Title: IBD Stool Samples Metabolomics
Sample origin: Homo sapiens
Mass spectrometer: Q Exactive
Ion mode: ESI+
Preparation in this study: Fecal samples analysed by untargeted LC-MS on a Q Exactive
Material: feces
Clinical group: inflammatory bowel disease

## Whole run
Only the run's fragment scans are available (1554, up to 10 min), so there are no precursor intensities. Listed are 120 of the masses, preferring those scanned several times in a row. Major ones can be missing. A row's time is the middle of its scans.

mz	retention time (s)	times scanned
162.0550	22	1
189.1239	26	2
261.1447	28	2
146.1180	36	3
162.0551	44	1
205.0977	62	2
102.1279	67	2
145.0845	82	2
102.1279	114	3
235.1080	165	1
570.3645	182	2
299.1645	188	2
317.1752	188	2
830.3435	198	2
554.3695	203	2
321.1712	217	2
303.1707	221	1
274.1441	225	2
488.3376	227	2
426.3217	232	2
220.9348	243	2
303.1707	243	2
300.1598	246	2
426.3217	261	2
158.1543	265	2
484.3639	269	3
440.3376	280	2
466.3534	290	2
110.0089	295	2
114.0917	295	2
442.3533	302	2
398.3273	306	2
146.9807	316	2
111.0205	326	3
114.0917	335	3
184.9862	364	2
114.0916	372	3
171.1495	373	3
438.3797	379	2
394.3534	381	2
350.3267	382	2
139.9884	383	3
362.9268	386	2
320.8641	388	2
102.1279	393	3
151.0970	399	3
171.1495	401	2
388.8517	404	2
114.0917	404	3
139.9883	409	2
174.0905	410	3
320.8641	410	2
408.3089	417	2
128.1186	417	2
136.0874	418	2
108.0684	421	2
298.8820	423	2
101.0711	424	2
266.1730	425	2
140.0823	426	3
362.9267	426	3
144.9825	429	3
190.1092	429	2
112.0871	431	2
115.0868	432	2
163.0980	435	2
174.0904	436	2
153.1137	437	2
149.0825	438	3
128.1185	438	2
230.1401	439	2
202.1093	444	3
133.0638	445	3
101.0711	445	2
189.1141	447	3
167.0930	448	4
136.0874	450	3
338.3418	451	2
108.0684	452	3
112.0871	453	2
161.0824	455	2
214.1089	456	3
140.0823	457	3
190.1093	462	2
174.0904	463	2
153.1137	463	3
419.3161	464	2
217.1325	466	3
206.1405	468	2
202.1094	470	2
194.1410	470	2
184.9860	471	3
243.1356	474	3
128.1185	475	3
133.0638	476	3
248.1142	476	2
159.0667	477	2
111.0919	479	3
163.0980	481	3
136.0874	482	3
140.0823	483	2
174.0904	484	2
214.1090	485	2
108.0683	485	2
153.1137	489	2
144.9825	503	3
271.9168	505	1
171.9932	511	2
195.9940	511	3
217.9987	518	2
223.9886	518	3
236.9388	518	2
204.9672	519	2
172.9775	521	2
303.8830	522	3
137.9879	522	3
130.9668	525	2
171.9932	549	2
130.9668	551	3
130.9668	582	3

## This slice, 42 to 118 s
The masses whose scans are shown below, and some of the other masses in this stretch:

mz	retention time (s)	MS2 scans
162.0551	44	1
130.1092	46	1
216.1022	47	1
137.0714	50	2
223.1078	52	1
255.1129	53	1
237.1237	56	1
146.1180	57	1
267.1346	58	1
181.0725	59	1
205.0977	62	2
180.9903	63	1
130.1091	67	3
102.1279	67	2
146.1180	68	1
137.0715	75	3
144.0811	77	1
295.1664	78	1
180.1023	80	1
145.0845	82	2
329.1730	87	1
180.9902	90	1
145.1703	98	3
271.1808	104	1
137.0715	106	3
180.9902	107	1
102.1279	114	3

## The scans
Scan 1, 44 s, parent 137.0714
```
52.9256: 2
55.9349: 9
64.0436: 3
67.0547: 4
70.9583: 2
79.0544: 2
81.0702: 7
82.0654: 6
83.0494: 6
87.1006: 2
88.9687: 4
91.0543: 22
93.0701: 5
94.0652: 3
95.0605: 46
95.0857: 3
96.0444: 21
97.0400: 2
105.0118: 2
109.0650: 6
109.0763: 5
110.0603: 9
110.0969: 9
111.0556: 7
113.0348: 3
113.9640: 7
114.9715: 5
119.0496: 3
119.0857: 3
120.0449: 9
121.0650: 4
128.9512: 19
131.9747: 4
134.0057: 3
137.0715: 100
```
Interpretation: Composition C7H9N2O+; not identified further. Estimated probability 0.91.
Peaks: 67.0547 C5H7+ loss of C2H2N2O; 79.0544 C6H7+ loss of CH2N2O; 81.0702 C6H9+ loss of CN2O; 82.0654 C5H8N+ loss of C2HNO; 83.0494 C5H7O+ loss of C2H2N2; 94.0652 C6H8N+ loss of HNCO; 95.0605 C5H7N2+ loss of C2H2O; 96.0444 C5H6NO+ loss of C2H3N; 97.0400 C4H5N2O+ loss of C3H4; 109.0763 C6H9N2+ loss of CO; 110.0603 C6H8NO+ loss of HCN; 111.0556 C5H7N2O+ loss of C2H2; 120.0449 C7H6NO+ loss of NH3; 137.0715 C7H9N2O+ (precursor)

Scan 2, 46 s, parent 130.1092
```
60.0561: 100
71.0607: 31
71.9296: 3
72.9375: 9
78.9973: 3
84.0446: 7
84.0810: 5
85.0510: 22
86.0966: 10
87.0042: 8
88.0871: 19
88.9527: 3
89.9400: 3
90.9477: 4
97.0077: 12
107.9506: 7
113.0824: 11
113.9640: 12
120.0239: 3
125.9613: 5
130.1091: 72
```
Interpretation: Likely formula C4H11N5 ([M+H]+, ion C4H12N5+). Estimated probability 0.98.
Peaks: 71.0607 C3H7N2+ loss of CH5N3; 88.0871 C3H10N3+ loss of CH2N2; 113.0824 C4H9N4+ loss of NH3; 130.1091 C4H12N5+ (precursor)

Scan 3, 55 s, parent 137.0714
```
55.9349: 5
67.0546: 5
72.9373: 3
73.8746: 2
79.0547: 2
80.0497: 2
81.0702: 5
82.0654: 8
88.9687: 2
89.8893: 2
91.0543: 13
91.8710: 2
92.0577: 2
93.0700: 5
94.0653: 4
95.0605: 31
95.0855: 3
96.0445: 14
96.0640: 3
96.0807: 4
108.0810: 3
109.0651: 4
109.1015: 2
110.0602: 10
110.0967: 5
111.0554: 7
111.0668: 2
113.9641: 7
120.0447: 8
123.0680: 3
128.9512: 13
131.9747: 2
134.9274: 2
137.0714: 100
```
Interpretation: Composition C7H9N2O+; not identified further. Estimated probability 0.91.
Peaks: 67.0546 C5H7+ loss of C2H2N2O; 79.0547 C6H7+ loss of CH2N2O; 80.0497 C5H6N+ loss of C2H3NO; 81.0702 C6H9+ loss of CN2O; 82.0654 C5H8N+ loss of C2HNO; 94.0653 C6H8N+ loss of HNCO; 95.0605 C5H7N2+ loss of C2H2O; 96.0445 C5H6NO+ loss of C2H3N; 110.0602 C6H8NO+ loss of HCN; 111.0554 C5H7N2O+ loss of C2H2; 120.0447 C7H6NO+ loss of NH3; 137.0714 C7H9N2O+ (precursor)

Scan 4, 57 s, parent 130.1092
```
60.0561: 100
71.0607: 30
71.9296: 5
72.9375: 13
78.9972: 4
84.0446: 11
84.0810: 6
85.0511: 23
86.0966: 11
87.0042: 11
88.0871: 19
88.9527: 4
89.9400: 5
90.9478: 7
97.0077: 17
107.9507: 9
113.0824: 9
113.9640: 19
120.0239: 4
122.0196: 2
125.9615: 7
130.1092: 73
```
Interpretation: Likely formula C4H11N5 ([M+H]+, ion C4H12N5+). Estimated probability 0.96.
Peaks: 71.0607 C3H7N2+ loss of CH5N3; 88.0871 C3H10N3+ loss of CH2N2; 113.0824 C4H9N4+ loss of NH3; 130.1092 C4H12N5+ (precursor)

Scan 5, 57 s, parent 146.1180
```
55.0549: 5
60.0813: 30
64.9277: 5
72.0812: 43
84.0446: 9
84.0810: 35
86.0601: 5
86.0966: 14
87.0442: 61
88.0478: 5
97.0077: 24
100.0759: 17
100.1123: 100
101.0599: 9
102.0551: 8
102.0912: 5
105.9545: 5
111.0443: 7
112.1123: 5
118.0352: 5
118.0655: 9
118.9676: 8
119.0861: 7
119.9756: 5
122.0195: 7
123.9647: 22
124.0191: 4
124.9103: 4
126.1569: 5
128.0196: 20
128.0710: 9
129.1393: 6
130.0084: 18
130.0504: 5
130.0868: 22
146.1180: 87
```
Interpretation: Composition C7H16NO2+; not identified further. Estimated probability 0.99.
Peaks: 55.0549 C4H7+ loss of C3H9NO2; 60.0813 C3H10N+ loss of C4H6O2; 72.0812 C4H10N+ loss of C3H6O2; 84.0446 C4H6NO+; 84.0810 C5H10N+ loss of C2H6O2; 86.0601 C4H8NO+ loss of C3H8O; 86.0966 C5H12N+ loss of C2H4O2; 87.0442 C4H7O2+ loss of C3H9N; 100.0759 C5H10NO+ loss of C2H6O; 100.1123 C6H14N+ loss of CH2O2; 101.0599 C5H9O2+ loss of C2H7N; 102.0551 C4H8NO2+ loss of C3H8; 102.0912 C5H12NO+ loss of C2H4O; 130.0868 C6H12NO2+ loss of CH4; 146.1180 C7H16NO2+ (precursor)

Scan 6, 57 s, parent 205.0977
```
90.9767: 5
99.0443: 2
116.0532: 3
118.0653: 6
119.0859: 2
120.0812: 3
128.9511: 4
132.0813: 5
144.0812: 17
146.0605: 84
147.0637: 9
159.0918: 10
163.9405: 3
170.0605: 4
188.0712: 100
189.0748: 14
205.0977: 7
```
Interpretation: [M+H]+ of Tryptophan (C11H12N2O2); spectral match. c12ccccc1c(CC(N)C(=O)O)c[nH]2 The spectrum does not separate it from O=C(O)CNCc1c[nH]c2ccccc12.
Peaks: 118.0653 C8H8N+ loss of C3H5NO2; 132.0813 C9H10N+ loss of C2H3NO2; 144.0812 C10H10N+ loss of CH3NO2; 146.0605 C9H8NO+ loss of C2H5NO; 159.0918 C10H11N2+ loss of CH2O2; 170.0605 C11H8NO+ loss of H2O + NH3; 188.0712 C11H10NO2+ loss of NH3; 205.0977 C11H13N2O2+ (precursor)

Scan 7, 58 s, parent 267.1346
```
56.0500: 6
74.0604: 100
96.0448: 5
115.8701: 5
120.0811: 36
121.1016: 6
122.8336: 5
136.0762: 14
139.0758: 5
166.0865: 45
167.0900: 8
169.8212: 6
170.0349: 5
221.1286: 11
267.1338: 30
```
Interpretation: [M+H]+ of C13H18N2O4. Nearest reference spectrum H-Thr-Phe-OH, C(=O)(O)C(Cc1ccccc1)NC(=O)C(N)C(C)O; the fit is partial, so an isomer is as likely.
Peaks: 56.0500 C3H6N+; 74.0604 C3H8NO+ loss of C10H11NO3; 120.0811 C8H10N+ loss of C5H9NO4; 136.0762 C8H10NO+ loss of C5H9NO3; 166.0865 C9H12NO2+ loss of C4H7NO2; 221.1286 C12H17N2O2+ loss of CH2O2; 267.1338 C13H19N2O4+ (precursor)

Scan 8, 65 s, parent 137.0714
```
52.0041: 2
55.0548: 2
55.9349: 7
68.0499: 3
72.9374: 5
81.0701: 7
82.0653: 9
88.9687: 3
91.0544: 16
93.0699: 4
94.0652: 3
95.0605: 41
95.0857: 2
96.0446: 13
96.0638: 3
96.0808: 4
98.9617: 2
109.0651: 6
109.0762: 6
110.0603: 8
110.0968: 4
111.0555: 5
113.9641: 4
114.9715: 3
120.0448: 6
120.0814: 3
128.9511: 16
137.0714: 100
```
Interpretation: Composition C7H9N2O+; not identified further. Estimated probability 0.91.
Peaks: 55.0548 C4H7+ loss of C3H2N2O; 68.0499 C4H6N+ loss of C3H3NO; 81.0701 C6H9+ loss of CN2O; 82.0653 C5H8N+ loss of C2HNO; 94.0652 C6H8N+ loss of HNCO; 95.0605 C5H7N2+ loss of C2H2O; 96.0446 C5H6NO+ loss of C2H3N; 109.0762 C6H9N2+ loss of CO; 110.0603 C6H8NO+ loss of HCN; 111.0555 C5H7N2O+ loss of C2H2; 120.0448 C7H6NO+ loss of NH3; 137.0714 C7H9N2O+ (precursor)

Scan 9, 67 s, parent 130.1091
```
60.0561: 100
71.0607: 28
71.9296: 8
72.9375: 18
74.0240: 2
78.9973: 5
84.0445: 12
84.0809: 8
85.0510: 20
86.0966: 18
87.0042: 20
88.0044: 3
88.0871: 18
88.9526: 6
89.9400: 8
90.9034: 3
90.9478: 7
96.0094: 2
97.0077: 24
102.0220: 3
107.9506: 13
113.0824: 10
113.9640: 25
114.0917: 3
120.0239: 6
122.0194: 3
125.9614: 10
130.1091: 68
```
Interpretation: Likely formula C4H11N5 ([M+H]+, ion C4H12N5+). Estimated probability 0.99.
Peaks: 71.0607 C3H7N2+ loss of CH5N3; 88.0871 C3H10N3+ loss of CH2N2; 113.0824 C4H9N4+ loss of NH3; 130.1091 C4H12N5+ (precursor)

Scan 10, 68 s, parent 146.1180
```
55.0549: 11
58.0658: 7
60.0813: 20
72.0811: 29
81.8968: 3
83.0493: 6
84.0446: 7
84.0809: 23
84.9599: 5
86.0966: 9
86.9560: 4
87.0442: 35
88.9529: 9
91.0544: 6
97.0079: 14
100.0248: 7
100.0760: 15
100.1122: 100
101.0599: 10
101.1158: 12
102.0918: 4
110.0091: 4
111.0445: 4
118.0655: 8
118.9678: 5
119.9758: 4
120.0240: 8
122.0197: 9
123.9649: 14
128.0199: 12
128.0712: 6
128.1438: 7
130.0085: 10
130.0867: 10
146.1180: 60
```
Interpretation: Composition C7H16NO2+; not identified further. Estimated probability 0.99.
Peaks: 55.0549 C4H7+ loss of C3H9NO2; 58.0658 C3H8N+ loss of C4H8O2; 60.0813 C3H10N+ loss of C4H6O2; 72.0811 C4H10N+ loss of C3H6O2; 83.0493 C5H7O+; 84.0446 C4H6NO+; 84.0809 C5H10N+ loss of C2H6O2; 86.0966 C5H12N+ loss of C2H4O2; 87.0442 C4H7O2+ loss of C3H9N; 100.0760 C5H10NO+ loss of C2H6O; 100.1122 C6H14N+ loss of CH2O2; 101.0599 C5H9O2+ loss of C2H7N; 130.0867 C6H12NO2+ loss of CH4; 146.1180 C7H16NO2+ (precursor)

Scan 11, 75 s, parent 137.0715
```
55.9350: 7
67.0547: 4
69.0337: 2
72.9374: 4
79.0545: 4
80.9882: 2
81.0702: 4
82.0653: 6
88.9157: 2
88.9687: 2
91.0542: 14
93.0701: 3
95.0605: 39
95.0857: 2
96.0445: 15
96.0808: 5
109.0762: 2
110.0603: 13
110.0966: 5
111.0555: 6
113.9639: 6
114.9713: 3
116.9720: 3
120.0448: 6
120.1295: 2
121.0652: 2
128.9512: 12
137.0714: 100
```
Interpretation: Composition C7H9N2O+; not identified further. Estimated probability 0.91.
Peaks: 67.0547 C5H7+ loss of C2H2N2O; 69.0337 C4H5O+ loss of C3H4N2; 79.0545 C6H7+ loss of CH2N2O; 81.0702 C6H9+ loss of CN2O; 82.0653 C5H8N+ loss of C2HNO; 95.0605 C5H7N2+ loss of C2H2O; 96.0445 C5H6NO+ loss of C2H3N; 109.0762 C6H9N2+ loss of CO; 110.0603 C6H8NO+ loss of HCN; 111.0555 C5H7N2O+ loss of C2H2; 120.0448 C7H6NO+ loss of NH3; 137.0714 C7H9N2O+ (precursor)

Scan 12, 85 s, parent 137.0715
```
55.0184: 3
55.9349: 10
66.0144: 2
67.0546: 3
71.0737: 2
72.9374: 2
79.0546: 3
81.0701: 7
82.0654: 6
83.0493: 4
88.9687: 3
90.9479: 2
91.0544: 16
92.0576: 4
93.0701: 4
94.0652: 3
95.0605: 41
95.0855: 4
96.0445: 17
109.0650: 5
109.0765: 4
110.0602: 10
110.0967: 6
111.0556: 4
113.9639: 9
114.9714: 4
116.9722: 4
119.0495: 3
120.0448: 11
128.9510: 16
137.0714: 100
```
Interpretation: Composition C7H9N2O+; not identified further. Estimated probability 0.91.
Peaks: 55.0184 C3H3O+ loss of C4H6N2; 67.0546 C5H7+ loss of C2H2N2O; 79.0546 C6H7+ loss of CH2N2O; 81.0701 C6H9+ loss of CN2O; 82.0654 C5H8N+ loss of C2HNO; 83.0493 C5H7O+ loss of C2H2N2; 94.0652 C6H8N+ loss of HNCO; 95.0605 C5H7N2+ loss of C2H2O; 96.0445 C5H6NO+ loss of C2H3N; 109.0765 C6H9N2+ loss of CO; 110.0602 C6H8NO+ loss of HCN; 111.0556 C5H7N2O+ loss of C2H2; 120.0448 C7H6NO+ loss of NH3; 137.0714 C7H9N2O+ (precursor)

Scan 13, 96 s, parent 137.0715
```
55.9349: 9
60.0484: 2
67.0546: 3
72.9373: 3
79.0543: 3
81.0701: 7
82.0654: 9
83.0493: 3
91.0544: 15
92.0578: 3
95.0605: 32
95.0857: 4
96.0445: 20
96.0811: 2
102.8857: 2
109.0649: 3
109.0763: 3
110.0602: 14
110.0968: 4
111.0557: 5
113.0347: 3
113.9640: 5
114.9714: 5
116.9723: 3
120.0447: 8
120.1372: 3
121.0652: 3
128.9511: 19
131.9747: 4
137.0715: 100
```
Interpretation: Composition C7H9N2O+; not identified further. Estimated probability 0.91.
Peaks: 67.0546 C5H7+ loss of C2H2N2O; 79.0543 C6H7+ loss of CH2N2O; 81.0701 C6H9+ loss of CN2O; 82.0654 C5H8N+ loss of C2HNO; 83.0493 C5H7O+ loss of C2H2N2; 95.0605 C5H7N2+ loss of C2H2O; 96.0445 C5H6NO+ loss of C2H3N; 109.0763 C6H9N2+ loss of CO; 110.0602 C6H8NO+ loss of HCN; 111.0557 C5H7N2O+ loss of C2H2; 120.0447 C7H6NO+ loss of NH3; 137.0715 C7H9N2O+ (precursor)

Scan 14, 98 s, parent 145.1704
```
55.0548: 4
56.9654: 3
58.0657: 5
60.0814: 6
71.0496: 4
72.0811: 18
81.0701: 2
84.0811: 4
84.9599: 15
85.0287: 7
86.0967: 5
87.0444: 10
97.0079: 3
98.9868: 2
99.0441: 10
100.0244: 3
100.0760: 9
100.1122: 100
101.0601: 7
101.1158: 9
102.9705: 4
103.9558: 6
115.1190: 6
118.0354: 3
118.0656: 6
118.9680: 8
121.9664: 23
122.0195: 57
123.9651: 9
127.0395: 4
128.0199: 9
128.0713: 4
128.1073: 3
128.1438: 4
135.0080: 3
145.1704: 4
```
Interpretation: Likely formula C8H20N2 ([M+H]+, ion C8H21N2+). Estimated probability 0.93. Class: Organonitrogen compounds.
Peaks: 55.0548 C4H7+; 58.0657 C3H8N+ loss of C5H13N; 60.0814 C3H10N+ loss of C5H11N; 72.0811 C4H10N+ loss of C4H11N; 86.0967 C5H12N+ loss of C3H9N; 100.1122 C6H14N+ loss of C2H7N; 145.1704 C8H21N2+ (precursor)

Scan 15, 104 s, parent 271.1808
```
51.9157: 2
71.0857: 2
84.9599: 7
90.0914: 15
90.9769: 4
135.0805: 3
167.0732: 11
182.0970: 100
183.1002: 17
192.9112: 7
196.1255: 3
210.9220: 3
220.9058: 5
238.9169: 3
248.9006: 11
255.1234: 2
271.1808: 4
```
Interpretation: Tentative formulas, best first: C17H23N2O+ 0.74. If right, neutral C17H22N2O, [M+H]+. If C17H23N2O+: fragment formulas: 182.0970 C13H12N+, 90.0914 C4H12NO+.

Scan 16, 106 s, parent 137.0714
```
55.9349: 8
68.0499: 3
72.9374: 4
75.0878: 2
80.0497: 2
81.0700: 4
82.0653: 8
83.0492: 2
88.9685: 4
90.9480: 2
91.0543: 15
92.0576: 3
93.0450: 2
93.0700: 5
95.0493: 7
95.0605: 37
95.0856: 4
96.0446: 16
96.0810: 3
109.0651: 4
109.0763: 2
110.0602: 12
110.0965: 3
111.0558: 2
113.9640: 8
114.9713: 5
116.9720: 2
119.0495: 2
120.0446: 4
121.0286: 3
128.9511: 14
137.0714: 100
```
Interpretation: Composition C7H9N2O+; not identified further. Estimated probability 0.91.
Peaks: 68.0499 C4H6N+ loss of C3H3NO; 80.0497 C5H6N+ loss of C2H3NO; 81.0700 C6H9+ loss of CN2O; 82.0653 C5H8N+ loss of C2HNO; 83.0492 C5H7O+ loss of C2H2N2; 93.0450 C5H5N2+ loss of C2H4O; 95.0493 C6H7O+ loss of CH2N2; 95.0605 C5H7N2+ loss of C2H2O; 96.0446 C5H6NO+ loss of C2H3N; 109.0763 C6H9N2+ loss of CO; 110.0602 C6H8NO+ loss of HCN; 111.0558 C5H7N2O+ loss of C2H2; 120.0446 C7H6NO+ loss of NH3; 137.0714 C7H9N2O+ (precursor)

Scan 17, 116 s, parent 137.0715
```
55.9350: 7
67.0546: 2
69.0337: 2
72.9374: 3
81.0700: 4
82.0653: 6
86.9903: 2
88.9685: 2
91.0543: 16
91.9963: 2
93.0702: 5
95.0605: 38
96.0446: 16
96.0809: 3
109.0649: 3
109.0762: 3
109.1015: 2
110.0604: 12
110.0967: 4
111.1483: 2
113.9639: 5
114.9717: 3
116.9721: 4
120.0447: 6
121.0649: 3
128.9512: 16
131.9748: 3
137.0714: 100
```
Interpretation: Composition C7H9N2O+; not identified further. Estimated probability 0.91.
Peaks: 67.0546 C5H7+ loss of C2H2N2O; 69.0337 C4H5O+ loss of C3H4N2; 81.0700 C6H9+ loss of CN2O; 82.0653 C5H8N+ loss of C2HNO; 95.0605 C5H7N2+ loss of C2H2O; 96.0446 C5H6NO+ loss of C2H3N; 109.0762 C6H9N2+ loss of CO; 110.0604 C6H8NO+ loss of HCN; 120.0447 C7H6NO+ loss of NH3; 137.0714 C7H9N2O+ (precursor)

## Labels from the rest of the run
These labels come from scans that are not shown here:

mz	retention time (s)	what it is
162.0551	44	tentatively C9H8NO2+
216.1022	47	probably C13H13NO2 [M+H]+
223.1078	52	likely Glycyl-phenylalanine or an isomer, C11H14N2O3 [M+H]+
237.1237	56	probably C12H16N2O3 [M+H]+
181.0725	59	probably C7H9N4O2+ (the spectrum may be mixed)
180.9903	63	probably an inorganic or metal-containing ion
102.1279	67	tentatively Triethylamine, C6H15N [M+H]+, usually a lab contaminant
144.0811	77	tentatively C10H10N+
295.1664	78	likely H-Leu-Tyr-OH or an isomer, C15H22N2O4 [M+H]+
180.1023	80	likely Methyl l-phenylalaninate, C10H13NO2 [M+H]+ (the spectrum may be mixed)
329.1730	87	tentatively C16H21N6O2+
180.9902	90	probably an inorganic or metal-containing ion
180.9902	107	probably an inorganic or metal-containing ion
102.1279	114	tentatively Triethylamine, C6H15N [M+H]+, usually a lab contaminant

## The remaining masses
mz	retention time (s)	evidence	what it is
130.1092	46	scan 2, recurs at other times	probably C4H11N5 [M+H]+ (perhaps background, or a peak's tail)
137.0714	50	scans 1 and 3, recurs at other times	C7H9N2O+ (perhaps background, or a peak's tail)
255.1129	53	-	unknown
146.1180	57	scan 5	C7H16NO2+
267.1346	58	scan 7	tentatively H-Thr-Phe-OH or an isomer, C13H18N2O4 [M+H]+
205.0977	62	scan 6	putatively Tryptophan or an isomer, C11H12N2O2 [M+H]+
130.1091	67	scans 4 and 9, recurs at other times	probably C4H11N5 [M+H]+ (perhaps background, or a peak's tail)
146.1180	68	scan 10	C7H16NO2+
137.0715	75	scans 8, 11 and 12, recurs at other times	C7H9N2O+ (perhaps background, or a peak's tail)
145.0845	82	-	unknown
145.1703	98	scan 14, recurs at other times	probably C8H20N2 [M+H]+ (perhaps background, or a peak's tail)
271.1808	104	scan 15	unknown
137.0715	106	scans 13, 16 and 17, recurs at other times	C7H9N2O+ (perhaps background, or a peak's tail)